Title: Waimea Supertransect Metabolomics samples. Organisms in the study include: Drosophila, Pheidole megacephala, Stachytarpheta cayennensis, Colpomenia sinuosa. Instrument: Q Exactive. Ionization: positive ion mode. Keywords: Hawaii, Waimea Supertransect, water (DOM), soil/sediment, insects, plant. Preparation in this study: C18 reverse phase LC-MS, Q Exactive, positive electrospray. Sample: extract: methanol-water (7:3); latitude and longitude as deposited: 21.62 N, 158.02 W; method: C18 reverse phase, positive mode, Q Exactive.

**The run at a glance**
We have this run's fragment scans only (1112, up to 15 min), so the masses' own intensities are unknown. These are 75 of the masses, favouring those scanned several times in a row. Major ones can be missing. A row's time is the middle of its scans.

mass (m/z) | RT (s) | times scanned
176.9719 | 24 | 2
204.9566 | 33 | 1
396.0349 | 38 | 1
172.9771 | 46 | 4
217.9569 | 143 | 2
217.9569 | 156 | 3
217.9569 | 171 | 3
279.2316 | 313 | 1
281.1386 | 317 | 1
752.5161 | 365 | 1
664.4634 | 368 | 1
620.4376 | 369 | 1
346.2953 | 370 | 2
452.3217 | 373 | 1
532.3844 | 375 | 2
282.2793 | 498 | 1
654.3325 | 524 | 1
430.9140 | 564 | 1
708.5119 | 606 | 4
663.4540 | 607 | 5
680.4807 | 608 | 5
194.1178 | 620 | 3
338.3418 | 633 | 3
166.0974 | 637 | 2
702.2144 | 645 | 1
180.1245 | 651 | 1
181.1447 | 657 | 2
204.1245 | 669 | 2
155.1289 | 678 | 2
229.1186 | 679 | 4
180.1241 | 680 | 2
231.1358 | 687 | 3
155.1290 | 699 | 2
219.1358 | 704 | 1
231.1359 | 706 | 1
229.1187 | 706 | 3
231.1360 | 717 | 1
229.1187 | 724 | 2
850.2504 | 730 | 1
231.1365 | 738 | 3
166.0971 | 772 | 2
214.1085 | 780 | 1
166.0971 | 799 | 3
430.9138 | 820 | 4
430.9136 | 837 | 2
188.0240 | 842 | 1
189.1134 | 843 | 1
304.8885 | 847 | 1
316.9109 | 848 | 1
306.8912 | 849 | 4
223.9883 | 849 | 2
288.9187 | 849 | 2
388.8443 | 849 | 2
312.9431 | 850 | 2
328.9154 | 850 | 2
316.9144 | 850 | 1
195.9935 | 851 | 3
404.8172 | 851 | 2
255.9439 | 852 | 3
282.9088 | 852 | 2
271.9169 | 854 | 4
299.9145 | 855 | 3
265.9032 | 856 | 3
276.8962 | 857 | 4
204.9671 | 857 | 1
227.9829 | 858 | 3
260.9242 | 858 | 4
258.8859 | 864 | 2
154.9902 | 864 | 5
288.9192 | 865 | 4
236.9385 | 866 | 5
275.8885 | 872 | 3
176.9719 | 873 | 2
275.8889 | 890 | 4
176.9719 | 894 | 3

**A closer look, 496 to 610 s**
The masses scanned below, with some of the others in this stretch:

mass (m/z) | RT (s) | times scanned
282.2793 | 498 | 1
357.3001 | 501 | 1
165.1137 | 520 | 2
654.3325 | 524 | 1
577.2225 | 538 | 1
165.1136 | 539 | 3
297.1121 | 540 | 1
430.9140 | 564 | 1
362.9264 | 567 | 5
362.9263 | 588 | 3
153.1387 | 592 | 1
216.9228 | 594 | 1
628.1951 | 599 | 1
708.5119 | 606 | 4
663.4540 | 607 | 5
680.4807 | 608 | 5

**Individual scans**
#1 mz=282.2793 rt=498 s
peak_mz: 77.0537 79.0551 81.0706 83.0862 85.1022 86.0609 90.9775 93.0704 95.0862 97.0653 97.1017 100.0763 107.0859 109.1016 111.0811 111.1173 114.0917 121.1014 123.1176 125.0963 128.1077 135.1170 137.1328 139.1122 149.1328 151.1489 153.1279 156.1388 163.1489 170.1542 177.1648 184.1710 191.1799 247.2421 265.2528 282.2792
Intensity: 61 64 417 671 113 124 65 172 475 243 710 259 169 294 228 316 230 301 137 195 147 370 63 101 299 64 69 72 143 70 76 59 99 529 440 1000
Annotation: Mass differences fit NH3 to 265.2528, H2O + NH3 to 247.2421. Assigned product ions: 265.2528 C18H33O+, 247.2421 C18H31+, 97.1017 C7H13+, 95.0862 C7H11+, 83.0862 C6H11+, 81.0706 C6H9+. Tentatively the lipid FA 18:1 amide (C18H35NO, [M+H]+). Confidence 0.52.

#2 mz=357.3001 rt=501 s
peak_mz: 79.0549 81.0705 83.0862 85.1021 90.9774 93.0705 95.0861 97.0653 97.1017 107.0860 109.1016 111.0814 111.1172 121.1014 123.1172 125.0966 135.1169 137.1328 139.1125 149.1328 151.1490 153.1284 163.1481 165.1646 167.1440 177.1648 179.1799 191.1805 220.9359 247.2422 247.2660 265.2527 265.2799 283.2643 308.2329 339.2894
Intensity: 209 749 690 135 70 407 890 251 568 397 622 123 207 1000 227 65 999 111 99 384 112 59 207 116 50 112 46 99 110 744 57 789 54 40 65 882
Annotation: MG 18:1, C21H40O4, [M+H]+ (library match). Class: monoacylglycerol.

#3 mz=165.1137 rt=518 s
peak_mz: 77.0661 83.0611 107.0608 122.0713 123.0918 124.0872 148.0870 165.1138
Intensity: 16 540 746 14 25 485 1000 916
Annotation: Ion formula C8H13N4+; adduct and structure open. Confidence 1.00.

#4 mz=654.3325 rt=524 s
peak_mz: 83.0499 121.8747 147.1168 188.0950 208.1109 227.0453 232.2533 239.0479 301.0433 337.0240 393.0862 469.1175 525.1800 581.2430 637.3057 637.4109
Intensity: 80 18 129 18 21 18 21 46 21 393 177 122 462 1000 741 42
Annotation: Peaks explained: 637.3057 C33H51O8P2+, 581.2430 C29H43O8P2+, 337.0240 C11H15O8P2+. [M+NH4]+ of C33H50O8P2; best candidate, uncertain: CC(C)(C)c1ccc(OP2(=O)OCC3(CO2)COP(=O)(Oc2ccc(C(C)(C)C)cc2C(C)(C)C)OC3)c(C(C)(C)C)c1. Confidence 0.66. Likely class: Organic phosphoric acids and derivatives.
Chance of each structure for C33H50O8P2 [M+NH4]+: CC(C)(C)c1ccc(OP2(=O)OCC3(CO2)COP(=O)(Oc2ccc(C(C)(C)C)cc2C(C)(C)C)OC3)c(C(C)(C)C)c1: 0.66; not listed: 0.34

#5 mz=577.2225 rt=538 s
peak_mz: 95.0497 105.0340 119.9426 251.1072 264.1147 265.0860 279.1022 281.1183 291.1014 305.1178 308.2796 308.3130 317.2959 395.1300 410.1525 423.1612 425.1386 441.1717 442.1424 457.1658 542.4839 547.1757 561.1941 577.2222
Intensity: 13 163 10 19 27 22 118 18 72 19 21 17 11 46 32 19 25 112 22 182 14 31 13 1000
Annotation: Low-mass fragments fit 95.0497 C6H7O+. Ranked ion formulas (unconfirmed): C36H33O7+, score 0.53. The first would be C36H32O7 as [M+H]+.

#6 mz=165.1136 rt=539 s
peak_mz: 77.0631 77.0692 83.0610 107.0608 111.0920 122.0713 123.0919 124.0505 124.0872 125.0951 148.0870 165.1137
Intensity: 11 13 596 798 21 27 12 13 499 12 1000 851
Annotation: Ion formula C8H13N4+; adduct and structure open. Confidence 1.00.

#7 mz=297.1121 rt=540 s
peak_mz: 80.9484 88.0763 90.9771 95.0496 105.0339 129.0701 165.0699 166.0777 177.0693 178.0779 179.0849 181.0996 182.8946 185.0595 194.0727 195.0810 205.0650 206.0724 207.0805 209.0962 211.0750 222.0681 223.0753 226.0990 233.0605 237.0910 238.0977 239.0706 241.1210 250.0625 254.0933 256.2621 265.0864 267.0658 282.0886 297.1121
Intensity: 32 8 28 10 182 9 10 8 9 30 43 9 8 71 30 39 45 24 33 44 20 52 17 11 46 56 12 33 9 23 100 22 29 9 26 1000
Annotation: Assigned ions: 237.0910 C16H13O2+, 185.0595 C12H9O2+, 105.0339 C7H5O+. Likely formula C18H16O4 ([M+H]+, ion C18H17O4+). Confidence 0.91.

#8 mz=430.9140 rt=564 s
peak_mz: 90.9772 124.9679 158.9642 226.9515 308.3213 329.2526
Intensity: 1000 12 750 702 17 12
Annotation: Likely salt cluster ion. Confidence 0.84.

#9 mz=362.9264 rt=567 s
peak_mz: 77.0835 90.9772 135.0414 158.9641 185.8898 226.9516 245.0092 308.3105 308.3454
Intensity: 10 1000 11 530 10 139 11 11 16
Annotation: Likely salt cluster ion. Confidence 0.94.

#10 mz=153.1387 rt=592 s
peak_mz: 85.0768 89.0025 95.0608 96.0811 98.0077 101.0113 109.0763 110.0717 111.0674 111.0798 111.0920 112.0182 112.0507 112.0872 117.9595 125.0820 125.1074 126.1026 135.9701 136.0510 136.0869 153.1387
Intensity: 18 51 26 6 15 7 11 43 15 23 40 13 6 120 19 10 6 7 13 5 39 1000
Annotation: Mass differences fit C3H6 to 111.0920, C5H8 to 85.0768. Ion formula probably C9H17N2+. The call may need more than this one scan.

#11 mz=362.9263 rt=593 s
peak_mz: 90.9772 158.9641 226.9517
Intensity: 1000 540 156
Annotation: Likely salt cluster ion. Confidence 0.94.

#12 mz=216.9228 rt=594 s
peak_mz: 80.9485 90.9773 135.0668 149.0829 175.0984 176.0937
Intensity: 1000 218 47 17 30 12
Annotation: Likely inorganic or metal-containing ion. Confidence 0.80.

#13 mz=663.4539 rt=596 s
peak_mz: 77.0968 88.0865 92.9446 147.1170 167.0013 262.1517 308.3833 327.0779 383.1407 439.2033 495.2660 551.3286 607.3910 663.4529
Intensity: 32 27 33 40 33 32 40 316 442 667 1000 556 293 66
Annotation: Likely Tris(2,4-di-tert-butylphenyl)phosphate, CC(C)(C)c1ccc(OP(=O)(Oc2ccc(C(C)(C)C)cc2C(C)(C)C)Oc2ccc(C(C)(C)C)cc2C(C)(C)C)c(C(C)(C)C)c1 (C42H63O4P, [M+H]+). Confidence 0.76. Likely class: Organic phosphoric acids and derivatives.
Chance of each structure for C42H63O4P [M+H]+: Tris(2,4-di-tert-butylphenyl)phosphate, CC(C)(C)c1ccc(OP(=O)(Oc2ccc(C(C)(C)C)cc2C(C)(C)C)Oc2ccc(C(C)(C)C)cc2C(C)(C)C)c(C(C)(C)C)c1: 0.76; tris(3,5-ditert-butylphenyl) phosphate, CC(C)(C)c1cc(OP(=O)(Oc2cc(C(C)(C)C)cc(C(C)(C)C)c2)Oc2cc(C(C)(C)C)cc(C(C)(C)C)c2)cc(C(C)(C)C)c1: 0.04; not listed: 0.20

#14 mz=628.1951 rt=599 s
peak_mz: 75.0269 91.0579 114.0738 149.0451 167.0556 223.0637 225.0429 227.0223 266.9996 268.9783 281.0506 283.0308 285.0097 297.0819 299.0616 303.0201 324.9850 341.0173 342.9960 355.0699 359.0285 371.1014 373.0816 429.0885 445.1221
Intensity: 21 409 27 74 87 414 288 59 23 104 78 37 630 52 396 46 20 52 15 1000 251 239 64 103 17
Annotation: Likely siloxane background ion. Confidence 0.95.

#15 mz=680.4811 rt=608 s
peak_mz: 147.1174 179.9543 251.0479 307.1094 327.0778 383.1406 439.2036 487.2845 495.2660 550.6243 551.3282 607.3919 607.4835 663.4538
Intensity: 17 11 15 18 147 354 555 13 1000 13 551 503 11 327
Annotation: Appears at about the same time as scan 13, and the two masses fit one molecule, C42H63O4P, as [M+H]+ there and [M+NH4]+ here. Likely Tris(2,4-di-tert-butylphenyl)phosphate, CC(C)(C)c1ccc(OP(=O)(Oc2ccc(C(C)(C)C)cc2C(C)(C)C)Oc2ccc(C(C)(C)C)cc2C(C)(C)C)c(C(C)(C)C)c1 (C42H63O4P, [M+NH4]+). Confidence 0.84. Likely class: Organic phosphoric acids and derivatives.
Chance of each structure for C42H63O4P [M+NH4]+: Tris(2,4-di-tert-butylphenyl)phosphate, CC(C)(C)c1ccc(OP(=O)(Oc2ccc(C(C)(C)C)cc2C(C)(C)C)Oc2ccc(C(C)(C)C)cc2C(C)(C)C)c(C(C)(C)C)c1: 0.84; not listed: 0.16

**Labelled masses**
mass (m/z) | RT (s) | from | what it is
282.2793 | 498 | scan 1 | tentatively FA 18:1 amide, C18H35NO [M+H]+, usually a lab contaminant
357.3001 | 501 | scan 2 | putatively MG 18:1, C21H40O4 [M+H]+
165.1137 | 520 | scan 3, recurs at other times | C8H13N4+ (perhaps background, or a peak's tail)
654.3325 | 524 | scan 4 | tentatively CC(C)(C)c1ccc(OP2(=O)OCC3(CO2)COP(=O)(Oc2ccc(C(C)(C)C)cc2C(C)(C)C)OC3)c(C(C)(C)C)c1, C33H50O8P2 [M+NH4]+, usually a lab contaminant
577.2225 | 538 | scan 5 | unknown
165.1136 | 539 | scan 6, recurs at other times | C8H13N4+ (perhaps background, or a peak's tail)
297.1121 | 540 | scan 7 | probably C18H16O4 [M+H]+
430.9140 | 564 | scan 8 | probably a salt cluster ion
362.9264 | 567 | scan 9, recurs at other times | probably a salt cluster ion (perhaps background, or a peak's tail)
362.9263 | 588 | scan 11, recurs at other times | probably a salt cluster ion (perhaps background, or a peak's tail)
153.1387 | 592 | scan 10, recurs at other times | tentatively C9H17N2+ (perhaps background, or a peak's tail)
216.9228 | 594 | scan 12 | probably an inorganic or metal-containing ion
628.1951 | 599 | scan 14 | probably a siloxane background ion
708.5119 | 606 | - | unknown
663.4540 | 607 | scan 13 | likely Tris(2,4-di-tert-butylphenyl)phosphate, C42H63O4P [M+H]+, usually a lab contaminant
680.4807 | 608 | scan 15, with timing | probably [M+NH4]+ of the molecule that gives 663.4540 (likely Tris(2,4-di-tert-butylphenyl)phosphate), usually a lab contaminant

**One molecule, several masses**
- At 607 s, 2 masses probably come from one molecule, likely Tris(2,4-di-tert-butylphenyl)phosphate (C42H63O4P), usually a lab contaminant: 663.4540 [M+H]+ and 680.4807 [M+NH4]+.